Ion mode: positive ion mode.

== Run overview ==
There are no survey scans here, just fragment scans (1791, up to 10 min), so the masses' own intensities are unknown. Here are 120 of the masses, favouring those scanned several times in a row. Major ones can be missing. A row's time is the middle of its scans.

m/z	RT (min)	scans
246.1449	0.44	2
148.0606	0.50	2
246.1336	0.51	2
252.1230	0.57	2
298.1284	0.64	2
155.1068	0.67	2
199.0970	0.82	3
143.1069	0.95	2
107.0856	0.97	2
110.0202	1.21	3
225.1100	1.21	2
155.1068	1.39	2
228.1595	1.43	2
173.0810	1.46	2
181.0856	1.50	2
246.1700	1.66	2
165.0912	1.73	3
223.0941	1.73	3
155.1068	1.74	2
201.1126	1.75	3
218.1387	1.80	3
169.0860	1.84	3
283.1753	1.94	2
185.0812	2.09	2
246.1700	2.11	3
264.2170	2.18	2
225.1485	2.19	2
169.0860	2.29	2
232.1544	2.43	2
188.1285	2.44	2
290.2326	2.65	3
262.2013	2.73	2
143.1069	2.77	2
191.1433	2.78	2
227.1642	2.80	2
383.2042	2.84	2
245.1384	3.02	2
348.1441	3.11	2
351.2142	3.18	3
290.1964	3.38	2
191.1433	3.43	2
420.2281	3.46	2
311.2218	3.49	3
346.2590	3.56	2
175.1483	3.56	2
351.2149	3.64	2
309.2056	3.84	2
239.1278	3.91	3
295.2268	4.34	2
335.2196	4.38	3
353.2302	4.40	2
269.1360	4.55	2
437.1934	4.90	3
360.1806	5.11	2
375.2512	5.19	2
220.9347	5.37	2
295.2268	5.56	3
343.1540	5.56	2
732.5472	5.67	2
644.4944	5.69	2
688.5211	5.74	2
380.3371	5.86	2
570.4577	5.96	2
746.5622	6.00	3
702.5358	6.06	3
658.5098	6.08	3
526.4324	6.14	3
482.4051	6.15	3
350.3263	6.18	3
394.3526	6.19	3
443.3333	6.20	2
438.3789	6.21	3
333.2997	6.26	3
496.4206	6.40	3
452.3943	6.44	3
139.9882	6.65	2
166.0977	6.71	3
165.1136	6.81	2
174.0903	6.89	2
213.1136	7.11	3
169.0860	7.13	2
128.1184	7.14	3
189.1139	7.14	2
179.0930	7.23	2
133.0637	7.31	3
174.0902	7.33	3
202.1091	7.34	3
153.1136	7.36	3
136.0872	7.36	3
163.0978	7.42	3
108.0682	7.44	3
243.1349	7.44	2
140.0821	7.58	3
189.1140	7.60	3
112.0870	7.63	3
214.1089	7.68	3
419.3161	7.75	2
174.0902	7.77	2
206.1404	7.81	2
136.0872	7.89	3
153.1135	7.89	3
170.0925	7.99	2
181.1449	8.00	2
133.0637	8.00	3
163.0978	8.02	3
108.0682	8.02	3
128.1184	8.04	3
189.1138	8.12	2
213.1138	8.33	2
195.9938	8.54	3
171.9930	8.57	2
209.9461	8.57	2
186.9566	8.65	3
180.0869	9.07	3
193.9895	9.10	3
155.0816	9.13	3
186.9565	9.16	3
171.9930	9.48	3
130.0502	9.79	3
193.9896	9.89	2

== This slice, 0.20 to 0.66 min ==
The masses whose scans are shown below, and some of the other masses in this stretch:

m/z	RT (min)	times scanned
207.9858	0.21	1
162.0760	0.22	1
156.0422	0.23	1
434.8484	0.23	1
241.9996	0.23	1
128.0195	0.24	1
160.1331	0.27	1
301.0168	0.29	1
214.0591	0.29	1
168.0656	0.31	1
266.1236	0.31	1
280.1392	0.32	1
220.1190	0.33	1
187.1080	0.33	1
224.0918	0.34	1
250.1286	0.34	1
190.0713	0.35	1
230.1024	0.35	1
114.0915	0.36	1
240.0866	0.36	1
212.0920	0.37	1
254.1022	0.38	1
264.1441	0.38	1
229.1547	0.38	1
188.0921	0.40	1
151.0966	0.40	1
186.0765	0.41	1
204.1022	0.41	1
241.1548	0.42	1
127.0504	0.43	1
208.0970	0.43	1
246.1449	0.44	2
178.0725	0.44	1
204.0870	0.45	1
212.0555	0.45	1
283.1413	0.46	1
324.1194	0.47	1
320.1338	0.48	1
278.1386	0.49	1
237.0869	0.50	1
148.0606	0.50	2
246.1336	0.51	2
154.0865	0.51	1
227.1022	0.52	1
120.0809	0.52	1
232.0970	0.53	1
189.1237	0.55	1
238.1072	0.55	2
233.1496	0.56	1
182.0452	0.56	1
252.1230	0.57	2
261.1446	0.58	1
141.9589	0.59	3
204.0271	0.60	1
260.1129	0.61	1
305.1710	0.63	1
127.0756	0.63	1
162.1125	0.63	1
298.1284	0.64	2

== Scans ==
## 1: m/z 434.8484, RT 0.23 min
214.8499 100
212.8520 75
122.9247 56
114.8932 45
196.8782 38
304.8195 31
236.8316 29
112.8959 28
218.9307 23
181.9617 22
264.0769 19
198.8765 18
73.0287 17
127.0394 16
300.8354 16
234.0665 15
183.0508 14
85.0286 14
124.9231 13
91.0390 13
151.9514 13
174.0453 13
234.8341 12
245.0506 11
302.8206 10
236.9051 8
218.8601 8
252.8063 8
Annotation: Reads as inorganic or metal-containing ion.

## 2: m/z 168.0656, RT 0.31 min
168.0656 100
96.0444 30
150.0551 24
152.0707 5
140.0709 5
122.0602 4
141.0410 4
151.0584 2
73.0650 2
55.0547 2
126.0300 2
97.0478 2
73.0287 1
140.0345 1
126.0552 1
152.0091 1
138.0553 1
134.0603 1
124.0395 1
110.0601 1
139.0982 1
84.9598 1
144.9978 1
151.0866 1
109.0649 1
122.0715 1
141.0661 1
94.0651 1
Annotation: Composition C8H10NO3+; not identified further.
Fragment ions: 55.0547 C4H7+ | 73.0287 C3H5O2+ loss of C5H5NO | 96.0444 C5H6NO+ loss of C3H4O2 | 122.0602 C7H8NO+ loss of CH2O2 | 140.0709 C7H10NO2+ loss of CO | 150.0551 C8H8NO2+ loss of H2O | 168.0656 C8H10NO3+ precursor

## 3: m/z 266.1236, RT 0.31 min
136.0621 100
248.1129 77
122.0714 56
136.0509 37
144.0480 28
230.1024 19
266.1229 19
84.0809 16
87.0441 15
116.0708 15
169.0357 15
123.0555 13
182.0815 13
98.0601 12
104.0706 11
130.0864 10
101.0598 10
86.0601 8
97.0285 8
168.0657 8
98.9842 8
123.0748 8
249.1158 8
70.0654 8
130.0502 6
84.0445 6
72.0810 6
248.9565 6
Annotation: Composition C10H20NO7+; not identified further. This scan alone may not settle the call.

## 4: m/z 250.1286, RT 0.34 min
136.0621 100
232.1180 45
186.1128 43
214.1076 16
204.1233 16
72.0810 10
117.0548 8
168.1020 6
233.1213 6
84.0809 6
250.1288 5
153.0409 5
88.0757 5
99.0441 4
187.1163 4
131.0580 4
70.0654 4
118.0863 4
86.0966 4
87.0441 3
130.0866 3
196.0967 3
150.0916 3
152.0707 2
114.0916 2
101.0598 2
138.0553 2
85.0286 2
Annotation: Likely formula C10H19NO6 ([M+H]+, ion C10H20NO6+). Likely class: Carboxylic acids and derivatives.
Candidates for C10H19NO6 [M+H]+, with the chance of each: 20% CC(C)C(NCC(=O)C(O)C(O)CO)C(=O)O | 6% CC(C)C(NCC1(O)OCC(O)C1O)C(=O)O (in silico) | 74% other
Fragment ions: 72.0810 C4H10N+ | 84.0809 C5H10N+ | 88.0757 C4H10NO+ | 99.0441 C5H7O2+ | 117.0548 C5H9O3+ | 168.1020 C9H14NO2+ | 186.1128 C9H16NO3+ loss of CH2O2 + H2O | 204.1233 C9H18NO4+ loss of CH2O2 | 214.1076 C10H16NO4+ loss of 2 H2O | 232.1180 C10H18NO5+ loss of H2O | 250.1288 C10H20NO6+ precursor

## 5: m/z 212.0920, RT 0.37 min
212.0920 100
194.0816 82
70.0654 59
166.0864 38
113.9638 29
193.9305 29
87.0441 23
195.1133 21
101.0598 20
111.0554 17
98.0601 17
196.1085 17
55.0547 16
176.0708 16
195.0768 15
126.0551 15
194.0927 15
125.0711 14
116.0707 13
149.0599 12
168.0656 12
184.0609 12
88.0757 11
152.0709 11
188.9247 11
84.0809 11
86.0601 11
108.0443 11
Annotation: Likely formula C10H13NO4 ([M+H]+, ion C10H14NO4+).
Fragment ions: 55.0547 C4H7+ | 70.0654 C4H8N+ | 84.0809 C5H10N+ | 86.0601 C4H8NO+ | 87.0441 C4H7O2+ | 88.0757 C4H10NO+ | 98.0601 C5H8NO+ | 101.0598 C5H9O2+ | 108.0443 C6H6NO+ | 116.0707 C5H10NO2+ loss of C5H4O2 | 126.0551 C6H8NO2+ loss of C4H6O2 | 149.0599 C9H9O2+ loss of CH5NO2 | 152.0709 C8H10NO2+ loss of C2H4O2 | 166.0864 C9H12NO2+ loss of CH2O2 | 168.0656 C8H10NO3+ loss of C2H4O | 176.0708 C10H10NO2+ loss of 2 H2O | 184.0609 C8H10NO4+ loss of C2H4 | 194.0816 C10H12NO3+ loss of H2O | 212.0920 C10H14NO4+ precursor

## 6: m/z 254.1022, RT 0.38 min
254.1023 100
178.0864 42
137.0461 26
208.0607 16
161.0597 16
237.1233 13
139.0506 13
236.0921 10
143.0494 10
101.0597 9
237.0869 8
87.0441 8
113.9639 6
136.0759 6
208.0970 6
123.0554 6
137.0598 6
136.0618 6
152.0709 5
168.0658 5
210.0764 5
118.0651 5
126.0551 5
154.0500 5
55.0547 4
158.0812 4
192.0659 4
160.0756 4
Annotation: Ion formula probably C12H16NO5+.
Fragment ions: 55.0547 C4H7+ | 87.0441 C4H7O2+ | 101.0597 C5H9O2+ | 118.0651 C8H8N+ | 126.0551 C6H8NO2+ | 136.0759 C8H10NO+ | 137.0598 C8H9O2+ | 143.0494 C10H7O+ | 152.0709 C8H10NO2+ | 154.0500 C7H8NO3+ | 158.0812 C7H12NO3+ loss of C5H4O2 | 160.0756 C10H10NO+ loss of C2H6O4 | 161.0597 C10H9O2+ loss of C2H7NO3 | 168.0658 C8H10NO3+ loss of C4H6O2 | 178.0864 C10H12NO2+ loss of C2H4O3 | 192.0659 C10H10NO3+ loss of C2H6O2 | 208.0607 C10H10NO4+ loss of C2H6O | 208.0970 C11H14NO3+ loss of CH2O2 | 210.0764 C10H12NO4+ loss of C2H4O | 236.0921 C12H14NO4+ loss of H2O | 254.1023 C12H16NO5+ precursor

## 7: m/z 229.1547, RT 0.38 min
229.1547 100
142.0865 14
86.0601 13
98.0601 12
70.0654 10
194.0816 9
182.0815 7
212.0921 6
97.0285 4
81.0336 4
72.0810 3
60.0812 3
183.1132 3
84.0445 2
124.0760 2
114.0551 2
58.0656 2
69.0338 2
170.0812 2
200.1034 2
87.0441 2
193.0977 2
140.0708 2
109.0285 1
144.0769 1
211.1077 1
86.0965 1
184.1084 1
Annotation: Ion formula probably C11H21N2O3+.
Fragment ions: 58.0656 C3H8N+ | 60.0812 C3H10N+ | 69.0338 C4H5O+ | 70.0654 C4H8N+ | 72.0810 C4H10N+ | 81.0336 C5H5O+ | 84.0445 C4H6NO+ | 86.0601 C4H8NO+ | 86.0965 C5H12N+ | 87.0441 C4H7O2+ | 97.0285 C5H5O2+ | 98.0601 C5H8NO+ | 109.0285 C6H5O2+ | 114.0551 C5H8NO2+ | 124.0760 C7H10NO+ | 140.0708 C7H10NO2+ loss of C4H11NO | 142.0865 C7H12NO2+ loss of C4H9NO | 170.0812 C8H12NO3+ loss of C3H9N | 183.1132 C9H15N2O2+ loss of C2H6O | 229.1547 C11H21N2O3+ precursor

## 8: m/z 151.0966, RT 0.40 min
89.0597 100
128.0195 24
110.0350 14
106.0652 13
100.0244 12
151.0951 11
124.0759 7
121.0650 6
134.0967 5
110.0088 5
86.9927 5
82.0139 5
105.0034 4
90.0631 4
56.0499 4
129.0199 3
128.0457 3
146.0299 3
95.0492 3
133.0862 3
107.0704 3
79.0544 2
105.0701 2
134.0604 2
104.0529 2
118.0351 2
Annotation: Likely Triethylene glycol, OCCOCCOCCO (C6H14O4, [M+H]+).
Candidates for C6H14O4 [M+H]+, with the chance of each: 76% Triethylene glycol, OCCOCCOCCO | 24% other
Fragment ions: 89.0597 C4H9O2+ (piece *CCOCCO) | 151.0951 C6H15O4+ precursor

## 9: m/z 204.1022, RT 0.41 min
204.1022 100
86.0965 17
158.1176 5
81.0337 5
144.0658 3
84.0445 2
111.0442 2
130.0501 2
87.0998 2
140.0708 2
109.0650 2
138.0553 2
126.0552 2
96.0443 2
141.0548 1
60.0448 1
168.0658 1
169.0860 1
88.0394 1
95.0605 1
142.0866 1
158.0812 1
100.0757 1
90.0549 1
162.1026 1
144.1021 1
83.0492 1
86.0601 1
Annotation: Ion formula probably C12H14NO2+. This scan alone may not settle the call.

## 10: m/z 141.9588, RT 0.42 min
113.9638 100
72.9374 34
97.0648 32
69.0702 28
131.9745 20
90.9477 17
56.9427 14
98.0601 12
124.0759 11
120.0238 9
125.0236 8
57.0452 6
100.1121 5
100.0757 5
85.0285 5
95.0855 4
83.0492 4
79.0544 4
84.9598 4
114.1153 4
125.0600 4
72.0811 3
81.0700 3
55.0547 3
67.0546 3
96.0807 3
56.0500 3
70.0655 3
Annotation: Reads as inorganic or metal-containing ion.

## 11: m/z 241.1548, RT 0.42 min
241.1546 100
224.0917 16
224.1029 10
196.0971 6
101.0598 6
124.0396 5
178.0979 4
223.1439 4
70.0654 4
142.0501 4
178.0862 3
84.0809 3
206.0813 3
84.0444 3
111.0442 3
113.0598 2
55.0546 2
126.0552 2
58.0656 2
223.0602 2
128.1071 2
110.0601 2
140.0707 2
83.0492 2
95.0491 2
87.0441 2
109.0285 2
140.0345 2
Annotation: Ion formula probably C12H21N2O3+. This scan alone may not settle the call.
Fragment ions: 55.0546 C4H7+ | 58.0656 C3H8N+ | 70.0654 C4H8N+ | 83.0492 C5H7O+ | 84.0444 C4H6NO+ | 84.0809 C5H10N+ | 87.0441 C4H7O2+ | 95.0491 C6H7O+ | 101.0598 C5H9O2+ | 109.0285 C6H5O2+ | 110.0601 C6H8NO+ | 111.0442 C6H7O2+ | 113.0598 C6H9O2+ | 124.0396 C6H6NO2+ | 126.0552 C6H8NO2+ | 128.1071 C7H14NO+ | 140.0345 C6H6NO3+ | 140.0707 C7H10NO2+ | 142.0501 C6H8NO3+ loss of C6H13N | 178.0862 C10H12NO2+ | 196.0971 C10H14NO3+ loss of C2H7N | 223.1439 C12H19N2O2+ loss of H2O | 241.1546 C12H21N2O3+ precursor

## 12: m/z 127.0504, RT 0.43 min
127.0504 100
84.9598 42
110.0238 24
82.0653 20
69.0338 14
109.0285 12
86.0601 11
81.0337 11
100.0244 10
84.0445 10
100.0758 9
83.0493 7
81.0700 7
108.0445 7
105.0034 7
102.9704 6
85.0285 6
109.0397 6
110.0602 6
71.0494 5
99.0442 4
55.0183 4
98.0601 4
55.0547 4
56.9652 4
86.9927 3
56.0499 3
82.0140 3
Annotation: Likely formula C5H6N2O2 ([M+H]+, ion C5H7N2O2+).

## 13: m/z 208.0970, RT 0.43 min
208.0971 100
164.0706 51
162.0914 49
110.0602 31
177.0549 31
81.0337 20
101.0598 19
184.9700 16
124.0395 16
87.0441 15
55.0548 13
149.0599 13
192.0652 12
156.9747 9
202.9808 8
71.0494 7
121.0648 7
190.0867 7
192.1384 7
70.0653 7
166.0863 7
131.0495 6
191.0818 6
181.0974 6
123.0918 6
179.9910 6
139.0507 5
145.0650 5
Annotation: Composition C11H14NO3+; not identified further. This scan alone may not settle the call.
Candidates for C11H13NO3 [M+H]+, with the chance of each: 15% N-acetylphenylalanine, CC(=O)NC(Cc1ccccc1)C(=O)O | 9% N-(2-hydroxyphenyl)-4-oxopentanamide, CC(=O)CCC(=O)Nc1ccccc1O | 5% N-(4-hydroxyphenyl)-4-oxopentanamide, CC(=O)CCC(=O)Nc1ccc(O)cc1 | 71% other
Fragment ions: 55.0548 C4H7+ | 70.0653 C4H8N+ | 71.0494 C4H7O+ | 81.0337 C5H5O+ | 87.0441 C4H7O2+ | 101.0598 C5H9O2+ | 110.0602 C6H8NO+ loss of C5H6O2 | 121.0648 C8H9O+ loss of C3H5NO2 | 124.0395 C6H6NO2+ loss of C5H8O | 131.0495 C9H7O+ loss of C2H7NO2 | 145.0650 C10H9O+ loss of CH5NO2 | 149.0599 C9H9O2+ loss of C2H5NO | 162.0914 C10H12NO+ loss of CH2O2 | 164.0706 C9H10NO2+ loss of C2H4O | 166.0863 C9H12NO2+ loss of C2H2O | 177.0549 C10H9O3+ loss of CH5N | 190.0867 C11H12NO2+ loss of H2O | 192.0652 C10H10NO3+ loss of CH4 | 208.0971 C11H14NO3+ precursor

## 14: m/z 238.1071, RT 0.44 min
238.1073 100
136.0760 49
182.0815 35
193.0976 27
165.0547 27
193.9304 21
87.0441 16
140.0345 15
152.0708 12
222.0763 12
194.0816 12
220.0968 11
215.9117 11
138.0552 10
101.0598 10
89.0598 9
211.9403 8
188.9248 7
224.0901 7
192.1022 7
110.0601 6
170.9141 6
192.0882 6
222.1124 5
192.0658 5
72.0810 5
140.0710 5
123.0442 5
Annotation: [M+H]+ of C12H15NO4; probably 3-(4-hydroxyphenyl)-2-(propanoylamino)propanoic acid, CCC(=O)NC(Cc1ccc(O)cc1)C(=O)O or a near isomer.
Candidates for C12H15NO4 [M+H]+, with the chance of each: 49% 3-(4-hydroxyphenyl)-2-(propanoylamino)propanoic acid, CCC(=O)NC(Cc1ccc(O)cc1)C(=O)O | 51% other
Fragment ions: 72.0810 C4H10N+ | 87.0441 C4H7O2+ | 89.0598 C4H9O2+ | 101.0598 C5H9O2+ | 110.0601 C6H8NO+ | 123.0442 C7H7O2+ | 136.0760 C8H10NO+ | 138.0552 C7H8NO2+ | 140.0345 C6H6NO3+ loss of C6H10O | 140.0710 C7H10NO2+ loss of C5H6O2 | 152.0708 C8H10NO2+ loss of C4H6O2 | 165.0547 C9H9O3+ loss of C3H7NO | 182.0815 C9H12NO3+ loss of C3H4O | 192.0658 C10H10NO3+ loss of C2H6O | 192.1022 C11H14NO2+ loss of CH2O2 | 194.0816 C10H12NO3+ loss of C2H4O | 220.0968 C12H14NO3+ loss of H2O | 222.0763 C11H12NO4+ loss of CH4 | 238.1073 C12H16NO4+ precursor

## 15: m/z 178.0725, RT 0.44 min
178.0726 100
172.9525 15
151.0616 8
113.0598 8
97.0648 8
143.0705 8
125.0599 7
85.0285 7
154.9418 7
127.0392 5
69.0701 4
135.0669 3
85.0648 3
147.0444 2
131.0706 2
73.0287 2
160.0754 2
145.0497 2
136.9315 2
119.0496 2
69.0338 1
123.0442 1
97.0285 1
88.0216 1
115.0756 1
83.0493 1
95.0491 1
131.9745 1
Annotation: Losses from the precursor: HCN to 151.0616, HNCO to 135.0669. Low-mass fragments fit 151.0616 C6H7N4O+, 145.0497 C6H9O4+, 135.0669 C6H7N4+, 131.0706 C6H11O3+, 125.0599 C7H9O2+, 123.0442 C7H7O2+, 115.0756 C6H11O2+, 113.0598 C6H9O2+, 97.0648 C6H9O+, 85.0648 C5H9O+, 85.0285 C4H5O2+, 83.0493 C5H7O+, 73.0287 C3H5O2+, 69.0701 C5H9+, 69.0338 C4H5O+. No formula scored well. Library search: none.

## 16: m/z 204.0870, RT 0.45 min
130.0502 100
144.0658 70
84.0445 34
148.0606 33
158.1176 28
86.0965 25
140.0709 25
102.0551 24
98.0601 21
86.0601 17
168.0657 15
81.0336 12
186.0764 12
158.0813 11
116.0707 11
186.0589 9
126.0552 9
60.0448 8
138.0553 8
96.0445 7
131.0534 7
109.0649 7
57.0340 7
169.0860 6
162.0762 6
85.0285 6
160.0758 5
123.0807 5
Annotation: Tentatively 2-(propanoylamino)pentanedioic acid, CCC(=O)NC(CCC(=O)O)C(=O)O or a related isomer (C8H13NO5, [M+H]+).
Candidates for C8H13NO5 [M+H]+, with the chance of each: 41% 2-(propanoylamino)pentanedioic acid, CCC(=O)NC(CCC(=O)O)C(=O)O | 59% other
Fragment ions: 57.0340 C3H5O+ | 60.0448 C2H6NO+ | 81.0336 C5H5O+ | 84.0445 C4H6NO+ | 85.0285 C4H5O2+ | 86.0601 C4H8NO+ | 86.0965 C5H12N+ | 96.0445 C5H6NO+ | 98.0601 C5H8NO+ | 102.0551 C4H8NO2+ | 109.0649 C7H9O+ loss of CH5NO4 | 116.0707 C5H10NO2+ loss of C3H4O3 | 126.0552 C6H8NO2+ loss of C2H6O3 | 130.0502 C5H8NO3+ loss of C3H6O2 | 138.0553 C7H8NO2+ | 140.0709 C7H10NO2+ loss of CH2O2 + H2O | 144.0658 C6H10NO3+ loss of C2H4O2 | 148.0606 C5H10NO4+ loss of C3H4O | 158.0813 C7H12NO3+ loss of CH2O2 | 162.0762 C6H12NO4+ loss of C2H2O | 168.0657 C8H10NO3+ loss of 2 H2O | 186.0764 C8H12NO4+ loss of H2O

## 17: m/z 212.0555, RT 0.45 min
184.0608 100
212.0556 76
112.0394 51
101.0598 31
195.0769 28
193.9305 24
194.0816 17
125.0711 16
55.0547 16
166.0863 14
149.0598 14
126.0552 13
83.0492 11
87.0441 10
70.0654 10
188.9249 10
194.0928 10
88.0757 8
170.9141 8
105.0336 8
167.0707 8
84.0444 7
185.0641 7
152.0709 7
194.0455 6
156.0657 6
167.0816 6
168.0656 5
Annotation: Ion formula probably C9H10NO5+. The call may need more than this one scan.
Candidates for C9H9NO5 [M+H]+, with the chance of each: 22% DIMBOA, COc1ccc2c(c1)OC(O)C(=O)N2O | 78% other
Fragment ions: 55.0547 C4H7+ | 83.0492 C5H7O+ | 84.0444 C4H6NO+ | 87.0441 C4H7O2+ | 105.0336 C7H5O+ | 112.0394 C5H6NO2+ | 126.0552 C6H8NO2+ loss of C3H2O3 | 156.0657 C7H10NO3+ loss of C2O2 | 168.0656 C8H10NO3+ loss of CO2 | 184.0608 C8H10NO4+ loss of CO | 194.0455 C9H8NO4+ loss of H2O | 212.0556 C9H10NO5+ precursor

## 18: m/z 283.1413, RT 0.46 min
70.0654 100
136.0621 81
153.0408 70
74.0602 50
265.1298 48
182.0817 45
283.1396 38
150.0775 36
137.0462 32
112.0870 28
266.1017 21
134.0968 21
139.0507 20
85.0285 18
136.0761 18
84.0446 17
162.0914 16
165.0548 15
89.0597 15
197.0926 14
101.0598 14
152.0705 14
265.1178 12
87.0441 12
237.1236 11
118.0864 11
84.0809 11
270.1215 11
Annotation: Ion formula probably C12H19N4O4+. This scan alone may not settle the call.
Candidates for C12H18N4O4 [M+H]+, with the chance of each: 7% N=C(N)NCCCC(C(=O)O)n1c(C=O)ccc1CO (in silico) | 5% NC(N)=NCCCC(N=Cc1ccc(CO)o1)C(=O)O | 88% other
Fragment ions: 70.0654 C4H8N+ | 74.0602 C3H8NO+ | 84.0446 C4H6NO+ | 84.0809 C5H10N+ | 85.0285 C4H5O2+ | 87.0441 C4H7O2+ | 89.0597 C4H9O2+ | 101.0598 C5H9O2+ | 112.0870 C5H10N3+ | 118.0864 C5H12NO2+ | 134.0968 C9H12N+ | 136.0761 C8H10NO+ | 137.0462 C5H5N4O+ | 139.0507 C6H7N2O2+ | 152.0705 C8H10NO2+ | 153.0408 C5H5N4O2+ | 162.0914 C10H12NO+ | 165.0548 C9H9O3+ | 182.0817 C9H12NO3+ | 197.0926 C9H13N2O3+ loss of C3H6N2O | 265.1298 C12H17N4O3+ loss of H2O | 283.1396 C12H19N4O4+ precursor

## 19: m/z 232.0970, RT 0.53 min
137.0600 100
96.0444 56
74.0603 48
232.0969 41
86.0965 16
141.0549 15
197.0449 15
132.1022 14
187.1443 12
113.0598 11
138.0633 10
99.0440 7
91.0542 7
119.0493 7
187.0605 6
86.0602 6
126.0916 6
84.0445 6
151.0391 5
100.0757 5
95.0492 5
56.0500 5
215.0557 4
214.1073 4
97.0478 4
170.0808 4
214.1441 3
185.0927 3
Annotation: Likely formula C13H14NO3 ([M]+, ion C13H14NO3+).
Candidates for C13H14NO3 [M]+, with the chance of each: 15% Oc1ccc[n+](CCc2ccc(O)c(O)c2)c1 (in silico) | 85% other
Fragment ions: 56.0500 C3H6N+ | 74.0603 C3H8NO+ | 84.0445 C4H6NO+ | 86.0602 C4H8NO+ | 91.0542 C7H7+ | 95.0492 C6H7O+ | 96.0444 C5H6NO+ | 99.0440 C5H7O2+ | 100.0757 C5H10NO+ | 113.0598 C6H9O2+ | 119.0493 C8H7O+ | 137.0600 C8H9O2+ loss of C5H5NO | 141.0549 C7H9O3+ loss of C6H5N | 151.0391 C8H7O3+ loss of C5H7N | 232.0969 C13H14NO3+ precursor

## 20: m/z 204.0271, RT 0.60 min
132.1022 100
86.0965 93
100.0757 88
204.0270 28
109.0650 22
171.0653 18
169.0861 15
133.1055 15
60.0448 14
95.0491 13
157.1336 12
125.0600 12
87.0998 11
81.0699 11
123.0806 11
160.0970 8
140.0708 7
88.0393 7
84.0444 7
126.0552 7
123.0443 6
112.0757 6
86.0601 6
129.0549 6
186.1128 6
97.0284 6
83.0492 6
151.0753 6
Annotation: Low-mass fragments fit 123.0443 C7H7O2+, 97.0284 C5H5O2+, 95.0491 C6H7O+, 84.0444 C4H6NO+, 60.0448 C2H6NO+. No formula scored well. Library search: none.

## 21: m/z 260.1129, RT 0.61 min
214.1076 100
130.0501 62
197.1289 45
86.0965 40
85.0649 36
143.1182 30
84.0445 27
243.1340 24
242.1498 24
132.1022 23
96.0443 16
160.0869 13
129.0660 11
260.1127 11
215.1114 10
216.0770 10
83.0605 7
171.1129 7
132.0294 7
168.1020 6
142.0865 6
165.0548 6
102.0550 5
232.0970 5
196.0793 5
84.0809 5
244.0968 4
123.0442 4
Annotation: Likely formula C11H17NO6 ([M+H]+, ion C11H18NO6+).
Fragment ions: 84.0445 C4H6NO+ | 84.0809 C5H10N+ | 85.0649 C5H9O+ | 86.0965 C5H12N+ | 96.0443 C5H6NO+ | 102.0550 C4H8NO2+ | 123.0442 C7H7O2+ | 130.0501 C5H8NO3+ | 132.0294 C4H6NO4+ | 132.1022 C6H14NO2+ | 142.0865 C7H12NO2+ | 165.0548 C9H9O3+ | 168.1020 C9H14NO2+ loss of C2H4O4 | 214.1076 C10H16NO4+ loss of CH2O2 | 260.1127 C11H18NO6+ precursor

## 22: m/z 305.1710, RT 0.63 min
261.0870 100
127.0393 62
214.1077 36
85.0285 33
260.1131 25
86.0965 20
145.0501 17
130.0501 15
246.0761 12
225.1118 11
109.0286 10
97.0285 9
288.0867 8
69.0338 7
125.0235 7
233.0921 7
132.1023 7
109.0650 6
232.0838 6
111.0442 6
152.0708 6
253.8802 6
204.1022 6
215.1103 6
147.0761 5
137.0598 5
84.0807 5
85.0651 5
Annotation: Losses from the precursor: C2H7N to 260.1131, C3H9NO2 to 214.1077. Low-mass fragments fit 147.0761 C5H11N2O3+, 145.0501 C6H9O4+, 132.1023 C6H14NO2+, 130.0501 C5H8NO3+, 127.0393 C6H7O3+, 125.0235 C6H5O3+, 111.0442 C6H7O2+, 109.0650 C7H9O+, 109.0286 C6H5O2+, 97.0285 C5H5O2+, 86.0965 C5H12N+, 85.0285 C4H5O2+, 69.0338 C4H5O+. No formula scored well. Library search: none.

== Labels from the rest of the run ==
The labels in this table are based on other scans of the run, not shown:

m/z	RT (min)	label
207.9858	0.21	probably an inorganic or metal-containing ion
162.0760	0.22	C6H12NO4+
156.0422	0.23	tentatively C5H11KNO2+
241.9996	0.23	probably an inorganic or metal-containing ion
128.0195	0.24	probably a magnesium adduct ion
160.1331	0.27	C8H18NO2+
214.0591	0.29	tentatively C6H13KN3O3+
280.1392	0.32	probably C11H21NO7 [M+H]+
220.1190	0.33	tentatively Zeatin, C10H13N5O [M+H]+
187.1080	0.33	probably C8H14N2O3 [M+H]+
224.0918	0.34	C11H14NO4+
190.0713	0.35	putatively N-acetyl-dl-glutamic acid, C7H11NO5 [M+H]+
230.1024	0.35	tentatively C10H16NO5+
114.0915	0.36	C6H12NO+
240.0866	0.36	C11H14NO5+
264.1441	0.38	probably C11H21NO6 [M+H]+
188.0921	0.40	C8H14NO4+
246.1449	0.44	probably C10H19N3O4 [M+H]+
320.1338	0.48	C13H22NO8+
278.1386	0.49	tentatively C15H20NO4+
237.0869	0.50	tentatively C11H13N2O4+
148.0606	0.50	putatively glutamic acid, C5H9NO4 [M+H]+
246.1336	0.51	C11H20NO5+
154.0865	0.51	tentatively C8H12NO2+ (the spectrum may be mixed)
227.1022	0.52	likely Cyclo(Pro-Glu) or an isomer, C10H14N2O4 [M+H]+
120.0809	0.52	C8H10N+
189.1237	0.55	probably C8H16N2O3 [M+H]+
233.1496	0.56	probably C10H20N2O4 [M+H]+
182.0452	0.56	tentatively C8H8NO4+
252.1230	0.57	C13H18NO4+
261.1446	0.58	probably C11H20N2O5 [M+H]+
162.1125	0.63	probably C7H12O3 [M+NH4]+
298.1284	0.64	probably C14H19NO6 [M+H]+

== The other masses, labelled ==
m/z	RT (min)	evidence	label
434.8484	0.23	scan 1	probably an inorganic or metal-containing ion
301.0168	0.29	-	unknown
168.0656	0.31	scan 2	C8H10NO3+
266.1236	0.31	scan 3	probably C10H20NO7+
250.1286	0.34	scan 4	probably C10H19NO6 [M+H]+
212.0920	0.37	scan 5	probably C10H13NO4 [M+H]+
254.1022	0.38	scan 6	tentatively C12H16NO5+
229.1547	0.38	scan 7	tentatively C11H21N2O3+
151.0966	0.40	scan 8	likely Triethylene glycol, C6H14O4 [M+H]+, usually a lab contaminant
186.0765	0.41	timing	probably [M+H-H2O]+ of the molecule that gives 204.0870 (tentatively 2-(propanoylamino)pentanedioic acid or an isomer)
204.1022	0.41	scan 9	tentatively C12H14NO2+
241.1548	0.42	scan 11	tentatively C12H21N2O3+
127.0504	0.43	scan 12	probably C5H6N2O2 [M+H]+
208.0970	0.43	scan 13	probably C11H14NO3+
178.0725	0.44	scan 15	unknown
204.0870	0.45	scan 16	tentatively 2-(propanoylamino)pentanedioic acid or an isomer, C8H13NO5 [M+H]+
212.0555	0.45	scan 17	tentatively C9H10NO5+
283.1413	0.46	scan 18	tentatively C12H19N4O4+
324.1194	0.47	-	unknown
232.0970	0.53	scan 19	probably C13H14NO3 [M]+
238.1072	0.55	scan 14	likely 3-(4-hydroxyphenyl)-2-(propanoylamino)propanoic acid or an isomer, C12H15NO4 [M+H]+
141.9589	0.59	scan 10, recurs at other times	probably an inorganic or metal-containing ion (perhaps background, or a peak's tail)
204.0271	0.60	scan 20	unknown
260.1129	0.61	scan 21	probably C11H17NO6 [M+H]+
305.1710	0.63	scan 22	unknown
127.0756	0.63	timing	probably [M+H-H2O]+ of the molecule that gives 162.1125 (C7H12O3)

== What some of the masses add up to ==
- At 0.45 min, 2 masses probably come from one molecule, tentatively 2-(propanoylamino)pentanedioic acid or an isomer (C8H13NO5): 204.0870 [M+H]+ and 186.0765 [M+H-H2O]+.
- At 0.63 min, 2 masses probably come from one molecule, C7H12O3: 162.1125 [M+NH4]+ and 127.0756 [M+H-H2O]+.